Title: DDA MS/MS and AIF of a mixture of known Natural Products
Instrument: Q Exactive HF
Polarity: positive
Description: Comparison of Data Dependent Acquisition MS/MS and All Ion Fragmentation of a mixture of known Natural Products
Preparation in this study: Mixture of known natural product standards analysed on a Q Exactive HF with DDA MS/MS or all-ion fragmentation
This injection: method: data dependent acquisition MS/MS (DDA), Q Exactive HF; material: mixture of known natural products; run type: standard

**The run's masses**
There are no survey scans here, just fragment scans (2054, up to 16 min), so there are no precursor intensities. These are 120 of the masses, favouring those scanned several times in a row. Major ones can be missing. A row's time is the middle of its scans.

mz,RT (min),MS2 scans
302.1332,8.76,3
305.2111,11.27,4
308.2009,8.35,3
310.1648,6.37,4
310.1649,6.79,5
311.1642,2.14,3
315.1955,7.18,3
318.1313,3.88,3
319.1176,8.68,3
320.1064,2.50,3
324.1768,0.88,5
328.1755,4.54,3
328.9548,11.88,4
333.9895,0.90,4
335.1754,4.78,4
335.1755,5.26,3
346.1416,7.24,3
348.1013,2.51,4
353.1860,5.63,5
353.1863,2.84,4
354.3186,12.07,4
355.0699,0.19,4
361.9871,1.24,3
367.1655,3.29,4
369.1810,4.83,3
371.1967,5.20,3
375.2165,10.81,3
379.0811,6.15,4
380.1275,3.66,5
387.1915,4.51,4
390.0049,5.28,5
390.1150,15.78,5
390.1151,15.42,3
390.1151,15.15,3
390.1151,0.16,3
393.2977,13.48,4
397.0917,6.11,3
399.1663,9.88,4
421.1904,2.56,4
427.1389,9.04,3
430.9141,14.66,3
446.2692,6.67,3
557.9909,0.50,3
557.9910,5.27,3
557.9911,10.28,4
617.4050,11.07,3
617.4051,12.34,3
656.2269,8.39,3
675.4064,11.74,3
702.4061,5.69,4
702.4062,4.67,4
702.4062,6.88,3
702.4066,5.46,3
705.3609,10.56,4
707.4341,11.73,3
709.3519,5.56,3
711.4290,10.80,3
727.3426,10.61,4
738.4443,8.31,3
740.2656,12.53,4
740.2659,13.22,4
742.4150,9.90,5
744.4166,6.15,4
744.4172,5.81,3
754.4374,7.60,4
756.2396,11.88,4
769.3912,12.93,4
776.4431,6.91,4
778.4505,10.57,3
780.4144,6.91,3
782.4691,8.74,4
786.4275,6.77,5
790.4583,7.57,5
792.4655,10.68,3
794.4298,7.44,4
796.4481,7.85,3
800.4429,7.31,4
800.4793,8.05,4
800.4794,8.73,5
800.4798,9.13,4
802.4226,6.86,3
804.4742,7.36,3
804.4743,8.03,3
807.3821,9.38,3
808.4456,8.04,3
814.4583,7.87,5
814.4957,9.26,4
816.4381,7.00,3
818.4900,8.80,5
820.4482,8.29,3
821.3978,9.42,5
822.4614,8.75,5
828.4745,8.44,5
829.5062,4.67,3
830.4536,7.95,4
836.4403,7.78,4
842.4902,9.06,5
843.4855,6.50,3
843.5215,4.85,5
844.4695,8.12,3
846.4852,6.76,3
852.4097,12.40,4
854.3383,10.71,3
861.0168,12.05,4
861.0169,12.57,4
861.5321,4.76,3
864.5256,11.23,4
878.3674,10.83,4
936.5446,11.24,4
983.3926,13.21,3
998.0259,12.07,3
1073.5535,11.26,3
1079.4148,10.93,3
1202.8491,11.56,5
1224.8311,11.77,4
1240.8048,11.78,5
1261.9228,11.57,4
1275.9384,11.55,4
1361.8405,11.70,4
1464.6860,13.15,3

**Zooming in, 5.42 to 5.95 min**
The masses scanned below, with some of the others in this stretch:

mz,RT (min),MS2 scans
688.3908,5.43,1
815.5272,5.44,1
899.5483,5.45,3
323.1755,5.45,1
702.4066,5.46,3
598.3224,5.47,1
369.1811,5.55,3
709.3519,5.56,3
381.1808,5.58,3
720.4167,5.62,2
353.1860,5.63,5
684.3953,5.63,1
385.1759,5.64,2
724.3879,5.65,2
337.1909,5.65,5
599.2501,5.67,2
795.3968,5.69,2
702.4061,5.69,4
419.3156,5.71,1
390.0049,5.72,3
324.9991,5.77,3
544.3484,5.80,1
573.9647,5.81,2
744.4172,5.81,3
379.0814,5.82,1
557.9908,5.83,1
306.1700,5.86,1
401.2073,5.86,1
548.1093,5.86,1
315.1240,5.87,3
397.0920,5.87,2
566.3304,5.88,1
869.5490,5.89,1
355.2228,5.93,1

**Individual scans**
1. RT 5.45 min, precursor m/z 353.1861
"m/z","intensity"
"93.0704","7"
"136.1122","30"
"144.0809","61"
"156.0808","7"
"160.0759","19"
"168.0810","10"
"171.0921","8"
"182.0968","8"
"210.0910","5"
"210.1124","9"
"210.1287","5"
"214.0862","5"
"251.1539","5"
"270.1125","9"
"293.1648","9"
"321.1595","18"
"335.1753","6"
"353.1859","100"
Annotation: Ion C21H25N2O3+, likely [M+H]+ of C21H24N2O3; structure open.
Assigned peaks:
  93.0704 C7H9+
  136.1122 C9H14N+
  144.0809 C10H10N+
  156.0808 C11H10N+
  160.0759 C10H10NO+
  168.0810 C12H10N+
  171.0921 C11H11N2+
  182.0968 C13H12N+
  210.0910 C14H12NO+
  210.1124 C11H16NO3+
  210.1287 C15H16N+
  214.0862 C13H12NO2+
  251.1539 C17H19N2+
  270.1125 C16H16NO3+ loss of C5H9N
  293.1648 C19H21N2O+ loss of C2H4O2
  321.1595 C20H21N2O2+ loss of CH4O
  335.1753 C21H23N2O2+ loss of H2O
  353.1859 C21H25N2O3+ (precursor)
Ranked candidates for C21H24N2O3 [M+H]+:
  1,2-didehydro-3-hydroxy-2,3-dihydrotabersonine, CCC12C=CCN3CCC4(C(=Nc5ccccc54)C(O)(C(=O)OC)C1)C32 0.38
  CCC1=CC2CN3CCC4(O)C(=Nc5ccccc54)C(C(=O)OC)(C2)C13 0.05
  CCC12C=CCN3CCc4c([nH]c5ccccc45)C(C(=O)OC)(C1)OC32 0.04
  something else 0.53

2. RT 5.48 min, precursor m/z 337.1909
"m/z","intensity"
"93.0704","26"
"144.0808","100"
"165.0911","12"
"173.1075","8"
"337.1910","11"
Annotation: Putatively Catharanthine (C21H24N2O2, [M+H]+): CCC1=CC2CN3CCc4c([nH]c5ccccc45)C(C(=O)OC)(C2)C13. (Alkaloids and derivatives / Ibogan-type alkaloids).
Assigned peaks:
  93.0704 C7H9+
  144.0808 C10H10N+
  165.0911 C10H13O2+
  173.1075 C11H13N2+
  337.1910 C21H25N2O2+ (precursor)

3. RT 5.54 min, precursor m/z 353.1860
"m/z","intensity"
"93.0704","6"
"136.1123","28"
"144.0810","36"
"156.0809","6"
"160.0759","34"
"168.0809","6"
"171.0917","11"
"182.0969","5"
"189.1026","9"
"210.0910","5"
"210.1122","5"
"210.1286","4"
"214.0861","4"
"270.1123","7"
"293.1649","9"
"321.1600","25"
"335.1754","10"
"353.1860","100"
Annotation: Ion C21H25N2O3+, likely [M+H]+ of C21H24N2O3; structure open.
Assigned peaks:
  93.0704 C7H9+
  136.1123 C9H14N+
  144.0810 C10H10N+
  156.0809 C11H10N+
  160.0759 C10H10NO+
  168.0809 C12H10N+
  171.0917 C11H11N2+
  182.0969 C13H12N+
  189.1026 C11H13N2O+
  210.0910 C14H12NO+
  210.1122 C11H16NO3+
  210.1286 C15H16N+
  214.0861 C13H12NO2+
  270.1123 C16H16NO3+ loss of C5H9N
  293.1649 C19H21N2O+ loss of C2H4O2
  321.1600 C20H21N2O2+ loss of CH4O
  335.1754 C21H23N2O2+ loss of H2O
  353.1860 C21H25N2O3+ (precursor)
Ranked candidates for C21H24N2O3 [M+H]+:
  1,2-didehydro-3-hydroxy-2,3-dihydrotabersonine, CCC12C=CCN3CCC4(C(=Nc5ccccc54)C(O)(C(=O)OC)C1)C32 0.38
  CCC1=CC2CN3CCC4(O)C(=Nc5ccccc54)C(C(=O)OC)(C2)C13 0.05
  CCC12C=CCN3CCc4c([nH]c5ccccc45)C(C(=O)OC)(C1)OC32 0.04
  something else 0.53

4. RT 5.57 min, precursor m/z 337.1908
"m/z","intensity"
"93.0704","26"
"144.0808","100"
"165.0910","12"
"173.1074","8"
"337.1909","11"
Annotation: Catharanthine, C21H24N2O2, [M+H]+, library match (level 2). SMILES C1Cc2c([nH]c3ccccc23)C2(C(=O)OC)CC3C=C(CC)C2N1C3 A positional isomer or stereoisomer could give the same spectrum. Compound class: Ibogan-type alkaloids.
Assigned peaks:
  93.0704 C7H9+
  144.0808 C10H10N+
  165.0910 C10H13O2+
  173.1074 C11H13N2+
  337.1909 C21H25N2O2+ (precursor)

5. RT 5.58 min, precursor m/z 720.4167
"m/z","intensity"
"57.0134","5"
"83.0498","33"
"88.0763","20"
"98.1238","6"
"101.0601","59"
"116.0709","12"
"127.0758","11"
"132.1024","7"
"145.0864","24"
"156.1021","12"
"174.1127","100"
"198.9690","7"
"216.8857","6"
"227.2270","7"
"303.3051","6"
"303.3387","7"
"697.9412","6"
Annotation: Ion C35H62NO14+, likely [M+H]+ of C35H61NO14; structure open.
Assigned peaks:
  83.0498 C5H7O+
  88.0763 C4H10NO+
  101.0601 C5H9O2+
  116.0709 C5H10NO2+
  127.0758 C7H11O2+
  132.1024 C6H14NO2+
  145.0864 C7H13O3+
  156.1021 C8H14NO2+
  174.1127 C8H16NO3+
  303.3051 C22H39+

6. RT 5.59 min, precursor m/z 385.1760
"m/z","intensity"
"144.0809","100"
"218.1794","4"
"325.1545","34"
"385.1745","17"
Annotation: Ion C21H25N2O5+, likely [M+H]+ of C21H24N2O5; structure open.
Assigned peaks:
  144.0809 C10H10N+
  325.1545 C19H21N2O3+ loss of C2H4O2
  385.1745 C21H25N2O5+ (precursor)

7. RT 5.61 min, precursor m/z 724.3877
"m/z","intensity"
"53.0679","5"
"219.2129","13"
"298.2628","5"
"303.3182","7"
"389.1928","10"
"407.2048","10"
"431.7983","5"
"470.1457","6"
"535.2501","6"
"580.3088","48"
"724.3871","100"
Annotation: Ion C35H59NNaO13+, likely [M+Na]+ of C35H59NO13; structure open. Class: Organooxygen compounds.
Assigned peaks:
  389.1928 C20H30NaO6+
  407.2048 C20H32NaO7+
  580.3088 C28H47NNaO10+
  724.3871 C35H59NNaO13+ (precursor)
Ranked candidates for C35H59NO13 [M+Na]+:
  Turimycin, COC1C(O)CC(=O)OC(C)CC=CC=CC(O)C(C)CC(CC=O)C1OC1OC(C)C(OC2CC(C)(O)C(O)C(C)O2)C(N(C)C)C1O 0.46
  something else 0.54

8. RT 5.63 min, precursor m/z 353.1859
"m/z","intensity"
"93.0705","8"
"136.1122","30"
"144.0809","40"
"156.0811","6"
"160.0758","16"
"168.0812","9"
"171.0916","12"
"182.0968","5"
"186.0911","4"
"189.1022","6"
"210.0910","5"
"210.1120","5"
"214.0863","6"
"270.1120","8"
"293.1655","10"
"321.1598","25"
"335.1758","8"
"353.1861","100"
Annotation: Ion C21H25N2O3+, likely [M+H]+ of C21H24N2O3; structure open.
Assigned peaks:
  93.0705 C7H9+
  136.1122 C9H14N+
  144.0809 C10H10N+
  156.0811 C11H10N+
  160.0758 C10H10NO+
  168.0812 C12H10N+
  171.0916 C11H11N2+
  182.0968 C13H12N+
  186.0911 C12H12NO+
  189.1022 C11H13N2O+
  210.0910 C14H12NO+
  210.1120 C11H16NO3+
  214.0863 C13H12NO2+
  270.1120 C16H16NO3+ loss of C5H9N
  293.1655 C19H21N2O+ loss of C2H4O2
  321.1598 C20H21N2O2+ loss of CH4O
  335.1758 C21H23N2O2+ loss of H2O
  353.1861 C21H25N2O3+ (precursor)
Ranked candidates for C21H24N2O3 [M+H]+:
  1,2-didehydro-3-hydroxy-2,3-dihydrotabersonine, CCC12C=CCN3CCC4(C(=Nc5ccccc54)C(O)(C(=O)OC)C1)C32 0.38
  CCC1=CC2CN3CCC4(O)C(=Nc5ccccc54)C(C(=O)OC)(C2)C13 0.05
  CCC12C=CCN3CCc4c([nH]c5ccccc45)C(C(=O)OC)(C1)OC32 0.04
  something else 0.53

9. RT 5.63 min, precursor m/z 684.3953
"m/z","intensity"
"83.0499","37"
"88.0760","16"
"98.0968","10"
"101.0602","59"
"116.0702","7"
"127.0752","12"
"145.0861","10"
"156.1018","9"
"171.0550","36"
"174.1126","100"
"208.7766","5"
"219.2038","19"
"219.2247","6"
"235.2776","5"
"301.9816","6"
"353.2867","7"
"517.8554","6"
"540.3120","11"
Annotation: Ion C35H58NO12+, likely [M+H]+ of C35H57NO12; structure open. Class: Organooxygen compounds.
Assigned peaks:
  83.0499 C5H7O+
  88.0760 C4H10NO+
  98.0968 C6H12N+
  101.0602 C5H9O2+
  116.0702 C5H10NO2+
  127.0752 C7H11O2+
  145.0861 C7H13O3+
  156.1018 C8H14NO2+
  174.1126 C8H16NO3+
Ranked candidates:
  Turimycin, COC1C(O)CC(=O)OC(C)CC=CC=CC(O)C(C)CC(CC=O)C1OC1OC(C)C(OC2CC(C)(O)C(O)C(C)O2)C(N(C)C)C1O as [M+H-H2O]+ 0.18
  COC1C(O)CC(=O)OC(C)CC=CC=CC(=O)C(C)CC(CC=O)C1OC1CC(N(C)C)C(OC2CC(C)(O)C(O)C(C)O2)C(C)O1 as [M+H]+ (in silico) 0.03
  something else 0.79

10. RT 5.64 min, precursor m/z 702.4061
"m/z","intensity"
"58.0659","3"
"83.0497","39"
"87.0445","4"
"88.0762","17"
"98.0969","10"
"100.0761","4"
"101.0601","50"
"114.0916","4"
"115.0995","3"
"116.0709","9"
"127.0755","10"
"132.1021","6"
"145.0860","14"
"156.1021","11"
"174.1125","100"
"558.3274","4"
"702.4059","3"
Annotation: Elutes with scan 5, and together they fit one molecule, C35H61NO14, as [M+H]+ there and [M+H-H2O]+ here. Without that clue: Tentatively Turimycin, COC1C(O)CC(=O)OC(C)CC=CC=CC(O)C(C)CC(CC=O)C1OC1OC(C)C(OC2CC(C)(O)C(O)C(C)O2)C(N(C)C)C1O or a related isomer (C35H59NO13, [M+H]+). Class: Organooxygen compounds.
Assigned peaks:
  83.0497 C5H7O+
  88.0762 C4H10NO+
  98.0969 C6H12N+
  100.0761 C5H10NO+
  101.0601 C5H9O2+
  116.0709 C5H10NO2+
  127.0755 C7H11O2+
  132.1021 C6H14NO2+
  145.0860 C7H13O3+
  156.1021 C8H14NO2+
  174.1125 C8H16NO3+
  558.3274 C28H48NO10+
  702.4059 C35H60NO13+ (precursor)
Ranked candidates for C35H59NO13 [M+H]+:
  Turimycin, COC1C(O)CC(=O)OC(C)CC=CC=CC(O)C(C)CC(CC=O)C1OC1OC(C)C(OC2CC(C)(O)C(O)C(C)O2)C(N(C)C)C1O 0.46
  something else 0.54

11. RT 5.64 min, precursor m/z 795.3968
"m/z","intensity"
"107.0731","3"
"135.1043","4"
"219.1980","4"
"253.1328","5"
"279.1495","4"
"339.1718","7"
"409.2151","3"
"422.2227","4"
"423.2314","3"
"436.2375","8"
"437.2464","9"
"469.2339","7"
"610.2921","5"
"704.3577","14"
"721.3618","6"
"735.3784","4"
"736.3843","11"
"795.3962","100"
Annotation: Best ion formula, uncertain: C45H55N4O9+.
Assigned peaks:
  107.0731 C7H9N+•
  135.1043 C9H13N+•
  219.1980 C15H25N+•
  279.1495 C18H19N2O+
  409.2151 C27H27N3O+•
  422.2227 C28H28N3O+
  437.2464 C29H31N3O+•
  469.2339 C26H33N2O6+
  610.2921 C36H40N3O6+
  795.3962 C45H55N4O9+ (precursor)
Ranked candidates for C45H54N4O9 [M+H]+:
  CCC1=CC2CC(C(=O)OC)(c3cc4c(cc3OC)N(C)C3C(O)(C(=O)OC)C(OC(C)=O)C5(CC)C=CCN6CCC43C65)c3[nH]c4ccccc4c3C[N+]([O-])(C1)C2 0.21
  CCC1(O)CC2CC(C(=O)OC)(c3cc4c(cc3OC)NC3C(O)(C(=O)OC)C(OC(C)=O)C5(CC)C=CCN6CCC43C65)C3=Nc4ccccc4C34CCN(C1)C24 0.05
  CCC1=CC2CN(C1)CC1=C([NH+]([O-])c3ccccc31)C(C(=O)OC)(c1cc3c(cc1OC)N(C)C1C(O)(C(=O)OC)C(OC(C)=O)C4(CC)C=CCN5CCC31C54)C2 0.03
  something else 0.71

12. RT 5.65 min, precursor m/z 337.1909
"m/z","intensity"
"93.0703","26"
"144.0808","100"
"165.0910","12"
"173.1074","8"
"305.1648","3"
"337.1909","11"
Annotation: Catharanthine, C21H24N2O2, [M+H]+, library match (level 2). SMILES CCC1=CC2CN3CCc4c([nH]c5ccccc45)C(C(=O)OC)(C2)C13 Regioisomers cannot be ruled out by MS2. Belongs to Ibogan-type alkaloids.
Assigned peaks:
  93.0703 C7H9+
  144.0808 C10H10N+
  165.0910 C10H13O2+
  173.1074 C11H13N2+
  305.1648 C20H21N2O+ loss of CH4O
  337.1909 C21H25N2O2+ (precursor)

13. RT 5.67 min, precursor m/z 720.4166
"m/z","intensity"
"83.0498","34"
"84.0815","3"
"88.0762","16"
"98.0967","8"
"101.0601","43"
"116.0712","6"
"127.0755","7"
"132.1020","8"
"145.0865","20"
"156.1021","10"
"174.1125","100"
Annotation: The ion is C35H62NO14+.
Assigned peaks:
  83.0498 C5H7O+
  88.0762 C4H10NO+
  98.0967 C6H12N+
  101.0601 C5H9O2+
  116.0712 C5H10NO2+
  127.0755 C7H11O2+
  132.1020 C6H14NO2+
  145.0865 C7H13O3+
  156.1021 C8H14NO2+
  174.1125 C8H16NO3+

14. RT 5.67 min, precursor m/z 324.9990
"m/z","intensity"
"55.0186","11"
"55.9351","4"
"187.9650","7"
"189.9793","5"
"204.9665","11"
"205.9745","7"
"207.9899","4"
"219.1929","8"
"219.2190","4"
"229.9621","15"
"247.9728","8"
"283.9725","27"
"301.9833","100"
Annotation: Likely inorganic or metal-containing ion.

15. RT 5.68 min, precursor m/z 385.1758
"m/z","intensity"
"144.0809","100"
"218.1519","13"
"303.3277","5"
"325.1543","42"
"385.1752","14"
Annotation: Ion C21H25N2O5+, likely [M+H]+ of C21H24N2O5; structure open.
Assigned peaks:
  144.0809 C10H10N+
  325.1543 C19H21N2O3+ loss of C2H4O2
  385.1752 C21H25N2O5+ (precursor)

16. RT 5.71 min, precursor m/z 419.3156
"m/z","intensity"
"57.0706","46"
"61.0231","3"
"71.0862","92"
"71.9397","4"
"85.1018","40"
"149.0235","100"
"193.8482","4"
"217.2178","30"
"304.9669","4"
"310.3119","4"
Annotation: Ion C26H43O4+, likely [M+H]+ of C26H42O4; structure open. Class: Benzene and substituted derivatives.
Assigned peaks:
  57.0706 C4H9+
  71.0862 C5H11+
  85.1018 C6H13+
  149.0235 C8H5O3+

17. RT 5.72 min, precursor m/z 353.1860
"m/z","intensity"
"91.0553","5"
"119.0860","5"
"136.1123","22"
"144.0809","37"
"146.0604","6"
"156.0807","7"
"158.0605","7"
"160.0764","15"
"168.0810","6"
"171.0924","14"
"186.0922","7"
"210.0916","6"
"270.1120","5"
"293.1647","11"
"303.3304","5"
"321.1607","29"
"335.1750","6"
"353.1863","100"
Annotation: Ion C21H25N2O3+, likely [M+H]+ of C21H24N2O3; structure open.
Assigned peaks:
  91.0553 C7H7+
  119.0860 C9H11+
  136.1123 C9H14N+
  144.0809 C10H10N+
  146.0604 C9H8NO+
  156.0807 C11H10N+
  158.0605 C10H8NO+
  160.0764 C10H10NO+
  168.0810 C12H10N+
  171.0924 C11H11N2+
  186.0922 C12H12NO+
  210.0916 C14H12NO+
  270.1120 C16H16NO3+ loss of C5H9N
  293.1647 C19H21N2O+ loss of C2H4O2
  321.1607 C20H21N2O2+ loss of CH4O
  335.1750 C21H23N2O2+ loss of H2O
  353.1863 C21H25N2O3+ (precursor)
Ranked candidates for C21H24N2O3 [M+H]+:
  CCC1=CC2CN3CCC4(O)C(=Nc5ccccc54)C(C(=O)OC)(C2)C13 0.16
  16-hydroxytabersonine, CCC12C=CCN3CCC4(C(=C(C(=O)OC)C1)Nc1cc(O)ccc14)C32 0.15
  1,2-didehydro-3-hydroxy-2,3-dihydrotabersonine, CCC12C=CCN3CCC4(C(=Nc5ccccc54)C(O)(C(=O)OC)C1)C32 0.13
  something else 0.56

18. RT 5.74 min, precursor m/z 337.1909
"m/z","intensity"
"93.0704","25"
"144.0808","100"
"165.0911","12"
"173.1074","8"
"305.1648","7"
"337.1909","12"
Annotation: [M+H]+, C21H24N2O2, CCC1=CC2CN3CCc4c([nH]c5ccccc45)C(C(=O)OC)(C2)C13, Catharanthine [level 2]. Class: Ibogan-type alkaloids.
Assigned peaks:
  93.0704 C7H9+
  144.0808 C10H10N+
  165.0911 C10H13O2+
  173.1074 C11H13N2+
  305.1648 C20H21N2O+ loss of CH4O
  337.1909 C21H25N2O2+ (precursor)

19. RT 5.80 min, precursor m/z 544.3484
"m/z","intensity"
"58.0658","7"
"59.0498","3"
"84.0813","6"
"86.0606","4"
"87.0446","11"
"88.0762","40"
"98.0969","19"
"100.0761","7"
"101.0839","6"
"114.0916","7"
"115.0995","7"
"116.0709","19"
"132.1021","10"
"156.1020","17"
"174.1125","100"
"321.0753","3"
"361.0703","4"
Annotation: Ion C28H50NO9+, likely [M+H]+ of C28H49NO9; structure open. Class: Organooxygen compounds.
Assigned peaks:
  58.0658 C3H8N+
  84.0813 C5H10N+
  86.0606 C4H8NO+
  87.0446 C4H7O2+
  88.0762 C4H10NO+
  98.0969 C6H12N+
  100.0761 C5H10NO+
  114.0916 C6H12NO+
  116.0709 C5H10NO2+
  132.1021 C6H14NO2+
  156.1020 C8H14NO2+
  174.1125 C8H16NO3+

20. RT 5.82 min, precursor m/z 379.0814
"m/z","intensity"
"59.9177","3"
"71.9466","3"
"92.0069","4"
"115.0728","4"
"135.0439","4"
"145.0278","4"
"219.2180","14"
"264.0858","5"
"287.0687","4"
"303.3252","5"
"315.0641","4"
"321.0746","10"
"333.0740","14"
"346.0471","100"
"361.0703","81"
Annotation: Ion C21H15O7+, likely [M+H]+ of C21H14O7; structure open.
Assigned peaks:
  135.0439 C8H7O2+
  145.0278 C9H5O2+
  361.0703 C21H13O6+ loss of H2O
Ranked candidates for C21H14O7 [M+H]+:
  COc1cccc2c(O)c3c(c(O)c12)C(=O)c1ccc(C(=O)CO)cc1C3=O (in silico) 0.08
  Metamycin C, CC(C)c1c(O)c2cc(O)c3c(=O)c4c(O)cccc4c(=O)c3c2c(=O)c1=O 0.04
  something else 0.88

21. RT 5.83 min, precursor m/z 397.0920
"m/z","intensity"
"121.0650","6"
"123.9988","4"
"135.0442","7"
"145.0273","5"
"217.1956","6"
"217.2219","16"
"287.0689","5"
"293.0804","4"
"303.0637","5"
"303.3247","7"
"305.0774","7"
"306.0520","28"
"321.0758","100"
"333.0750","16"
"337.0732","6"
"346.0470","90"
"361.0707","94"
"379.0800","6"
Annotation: The ion is C21H17O8+. Class: Naphthacenes.
Assigned peaks:
  121.0650 C8H9O+
  135.0442 C8H7O2+
  293.0804 C18H13O4+
  306.0520 C18H10O5+•
  321.0758 C19H13O5+ loss of C2H4O3
  361.0707 C21H13O6+ loss of 2 H2O
Ranked candidates:
  Adriamycinone, COc1cccc2c1C(=O)c1c(O)c3c(c(O)c1C2=O)CC(O)(C(=O)CO)CC3O as [M+H-H2O]+ 0.24
  COc1cccc2c1C(=O)c1c(O)c3c(c(O)c1C2=O)C=C(C(=O)CO)CC3O as [M+H]+ 0.20
  COc1cccc2c1C(=O)c1c(cc3c(c1O)C(O)=CC(O)(C(=O)CO)C3)C2=O as [M+H]+ 0.05
  COc1cccc2c1C(=O)c1c(O)c3c(c(O)c1C2=O)CC1(CC3O)OCC1=O as [M+H]+ 0.04
  COc1cccc2c1C(=O)c1c(O)c3c(c(O)c1C2=O)CC(O)(C(=O)CO)C=C3 as [M+H]+ (in silico) 0.03
  something else 0.44

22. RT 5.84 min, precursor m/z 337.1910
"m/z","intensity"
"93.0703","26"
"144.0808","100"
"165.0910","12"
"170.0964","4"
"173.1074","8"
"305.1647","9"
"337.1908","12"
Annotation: C21H24N2O2, seen as [M+H]+. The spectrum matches Catharanthine, CCC1=CC2CN3CCc4c([nH]c5ccccc45)C(C(=O)OC)(C2)C13 (MSI level 2). Isomers are not excluded. (Alkaloids and derivatives / Ibogan-type alkaloids).
Assigned peaks:
  93.0703 C7H9+
  144.0808 C10H10N+
  165.0910 C10H13O2+
  173.1074 C11H13N2+
  305.1647 C20H21N2O+ loss of CH4O
  337.1908 C21H25N2O2+ (precursor)

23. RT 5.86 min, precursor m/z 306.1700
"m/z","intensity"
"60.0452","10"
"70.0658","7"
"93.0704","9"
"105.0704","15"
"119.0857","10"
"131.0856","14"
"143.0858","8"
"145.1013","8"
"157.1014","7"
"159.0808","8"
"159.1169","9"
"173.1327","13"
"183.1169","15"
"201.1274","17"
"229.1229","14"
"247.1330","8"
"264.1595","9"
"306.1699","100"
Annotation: The ion is C17H24NO4+.
Assigned peaks:
  60.0452 C2H6NO+
  70.0658 C4H8N+
  93.0704 C7H9+
  105.0704 C8H9+
  119.0857 C9H11+
  131.0856 C10H11+
  143.0858 C11H11+
  145.1013 C11H13+
  157.1014 C12H13+
  159.0808 C11H11O+
  159.1169 C12H15+
  173.1327 C13H17+
  183.1169 C14H15+
  201.1274 C14H17O+
  229.1229 C15H17O2+ loss of C2H7NO2
  247.1330 C15H19O3+ loss of C2H5NO
  264.1595 C15H22NO3+ loss of C2H2O
  306.1699 C17H24NO4+ (precursor)

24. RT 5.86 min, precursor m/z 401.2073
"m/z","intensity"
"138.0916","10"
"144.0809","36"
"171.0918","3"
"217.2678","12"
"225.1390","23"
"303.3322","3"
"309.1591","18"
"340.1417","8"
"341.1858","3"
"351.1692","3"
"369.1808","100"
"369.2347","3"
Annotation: Ion C22H29N2O5+, likely [M+H]+ of C22H28N2O5; structure open.
Assigned peaks:
  138.0916 C8H12NO+
  144.0809 C10H10N+
  225.1390 C15H17N2+
  369.1808 C21H25N2O4+ loss of CH4O

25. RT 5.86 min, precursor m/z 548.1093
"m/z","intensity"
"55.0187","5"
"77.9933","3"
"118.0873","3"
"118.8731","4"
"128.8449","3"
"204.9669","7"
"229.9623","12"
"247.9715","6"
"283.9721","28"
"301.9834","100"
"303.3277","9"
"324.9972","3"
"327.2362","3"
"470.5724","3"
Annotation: Likely inorganic or metal-containing ion.

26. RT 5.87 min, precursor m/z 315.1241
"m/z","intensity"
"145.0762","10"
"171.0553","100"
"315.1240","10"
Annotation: Ion C19H15N4O+, likely [M+H]+ of C19H14N4O; structure open.
Assigned peaks:
  145.0762 C9H9N2+
  171.0553 C10H7N2O+
  315.1240 C19H15N4O+ (precursor)
Ranked candidates for C19H14N4O [M+H]+:
  1,3-di(quinolin-6-yl)urea, O=C(Nc1ccc2ncccc2c1)Nc1ccc2ncccc2c1 0.27
  1,3-di(quinolin-8-yl)urea, O=C(Nc1cccc2cccnc12)Nc1cccc2cccnc12 0.07
  1,3-di(isoquinolin-5-yl)urea, O=C(Nc1cccc2cnccc12)Nc1cccc2cnccc12 0.04
  1,3-di(quinolin-5-yl)urea, O=C(Nc1cccc2ncccc12)Nc1cccc2ncccc12 0.03
  something else 0.59

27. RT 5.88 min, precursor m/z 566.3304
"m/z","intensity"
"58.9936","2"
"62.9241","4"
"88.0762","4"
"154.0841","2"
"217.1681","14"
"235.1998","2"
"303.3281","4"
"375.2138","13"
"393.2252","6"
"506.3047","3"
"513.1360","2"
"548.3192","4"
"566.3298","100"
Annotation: Comes out with scan 19, and together they fit one molecule, C28H49NO9, as [M+H]+ there and [M+Na]+ here. That would make the ion C28H49NNaO9+.
Assigned peaks:
  88.0762 C4H10NO+
  154.0841 C6H13NNaO2+
  375.2138 C20H32NaO5+
  393.2252 C20H34NaO6+
  548.3192 C28H47NNaO8+ loss of H2O
  566.3298 C28H49NNaO9+ (precursor)

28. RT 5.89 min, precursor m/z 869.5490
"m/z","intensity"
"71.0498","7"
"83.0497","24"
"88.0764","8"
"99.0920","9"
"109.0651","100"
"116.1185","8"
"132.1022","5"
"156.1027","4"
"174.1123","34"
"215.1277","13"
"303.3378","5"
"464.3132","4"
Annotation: Small ions: 174.1123 C8H16NO3+, 116.1185 C5H14N3+, 109.0651 C7H9O+, 99.0920 C5H11N2+.

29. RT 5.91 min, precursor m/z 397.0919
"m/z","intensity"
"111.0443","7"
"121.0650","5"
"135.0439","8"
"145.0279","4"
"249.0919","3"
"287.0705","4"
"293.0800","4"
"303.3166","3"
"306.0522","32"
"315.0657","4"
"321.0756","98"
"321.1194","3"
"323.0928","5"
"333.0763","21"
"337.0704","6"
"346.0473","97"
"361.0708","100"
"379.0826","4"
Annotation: The ion is C21H17O8+. Class: Naphthacenes.
Assigned peaks:
  111.0443 C6H7O2+
  121.0650 C8H9O+
  135.0439 C8H7O2+
  145.0279 C9H5O2+
  287.0705 C19H11O3+
  306.0522 C18H10O5+•
  321.0756 C19H13O5+ loss of C2H4O3
  333.0763 C20H13O5+ loss of CH2O2 + H2O
  337.0704 C19H13O6+ loss of C2H4O2
  361.0708 C21H13O6+ loss of 2 H2O
Ranked candidates:
  Adriamycinone, COc1cccc2c1C(=O)c1c(O)c3c(c(O)c1C2=O)CC(O)(C(=O)CO)CC3O as [M+H-H2O]+ 0.24
  COc1cccc2c1C(=O)c1c(O)c3c(c(O)c1C2=O)C=C(C(=O)CO)CC3O as [M+H]+ 0.20
  COc1cccc2c1C(=O)c1c(cc3c(c1O)C(O)=CC(O)(C(=O)CO)C3)C2=O as [M+H]+ 0.05
  COc1cccc2c1C(=O)c1c(O)c3c(c(O)c1C2=O)CC1(CC3O)OCC1=O as [M+H]+ 0.04
  COc1cccc2c1C(=O)c1c(O)c3c(c(O)c1C2=O)CC(O)(C(=O)CO)C=C3 as [M+H]+ (in silico) 0.03
  something else 0.44

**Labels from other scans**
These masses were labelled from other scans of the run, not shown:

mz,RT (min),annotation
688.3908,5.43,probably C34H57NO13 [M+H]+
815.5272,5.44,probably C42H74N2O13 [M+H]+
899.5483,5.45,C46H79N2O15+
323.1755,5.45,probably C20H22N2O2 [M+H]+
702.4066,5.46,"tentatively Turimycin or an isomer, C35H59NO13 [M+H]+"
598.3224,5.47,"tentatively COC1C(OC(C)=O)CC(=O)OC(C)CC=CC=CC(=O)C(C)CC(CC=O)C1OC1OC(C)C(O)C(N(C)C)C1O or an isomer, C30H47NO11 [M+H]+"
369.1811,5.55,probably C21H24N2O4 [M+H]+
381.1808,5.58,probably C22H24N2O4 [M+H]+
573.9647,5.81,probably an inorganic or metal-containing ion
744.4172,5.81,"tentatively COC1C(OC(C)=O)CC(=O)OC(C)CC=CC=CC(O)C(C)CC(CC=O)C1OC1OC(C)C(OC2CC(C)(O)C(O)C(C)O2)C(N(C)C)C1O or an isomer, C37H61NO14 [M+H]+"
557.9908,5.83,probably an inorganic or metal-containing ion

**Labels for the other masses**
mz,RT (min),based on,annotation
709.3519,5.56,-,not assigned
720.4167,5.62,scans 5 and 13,probably C35H61NO14 [M+H]+
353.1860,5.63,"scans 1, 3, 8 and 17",probably C21H24N2O3 [M+H]+
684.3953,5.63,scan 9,probably C35H57NO12 [M+H]+
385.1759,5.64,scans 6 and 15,probably C21H24N2O5 [M+H]+
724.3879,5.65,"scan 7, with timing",probably [M+Na]+ of the molecule that gives 702.4061 (tentatively Turimycin or an isomer)
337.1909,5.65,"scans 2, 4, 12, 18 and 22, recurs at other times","putatively Catharanthine, C21H24N2O2 [M+H]+ (perhaps background, or a peak's tail)"
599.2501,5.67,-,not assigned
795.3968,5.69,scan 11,tentatively C45H55N4O9+
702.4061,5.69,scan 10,"tentatively Turimycin or an isomer, C35H59NO13 [M+H]+"
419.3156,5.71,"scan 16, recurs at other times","probably C26H42O4 [M+H]+ (perhaps background, or a peak's tail)"
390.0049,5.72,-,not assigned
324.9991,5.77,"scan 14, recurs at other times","probably an inorganic or metal-containing ion (perhaps background, or a peak's tail)"
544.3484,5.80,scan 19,probably C28H49NO9 [M+H]+
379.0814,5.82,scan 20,probably C21H14O7 [M+H]+
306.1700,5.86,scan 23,C17H24NO4+
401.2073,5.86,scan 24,probably C22H28N2O5 [M+H]+
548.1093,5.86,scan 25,probably an inorganic or metal-containing ion
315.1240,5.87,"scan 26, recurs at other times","probably C19H14N4O [M+H]+ (perhaps background, or a peak's tail)"
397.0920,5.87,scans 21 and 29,C21H17O8+
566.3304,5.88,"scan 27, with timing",probably [M+Na]+ of the molecule that gives 544.3484 (C28H49NO9)
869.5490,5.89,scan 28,not assigned
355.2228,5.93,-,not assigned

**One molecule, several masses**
- At 5.69 min, 2 masses probably come from one molecule, tentatively Turimycin or an isomer (C35H59NO13): 702.4061 [M+H]+ and 724.3879 [M+Na]+.
- At 5.80 min, 2 masses probably come from one molecule, C28H49NO9: 544.3484 [M+H]+ and 566.3304 [M+Na]+.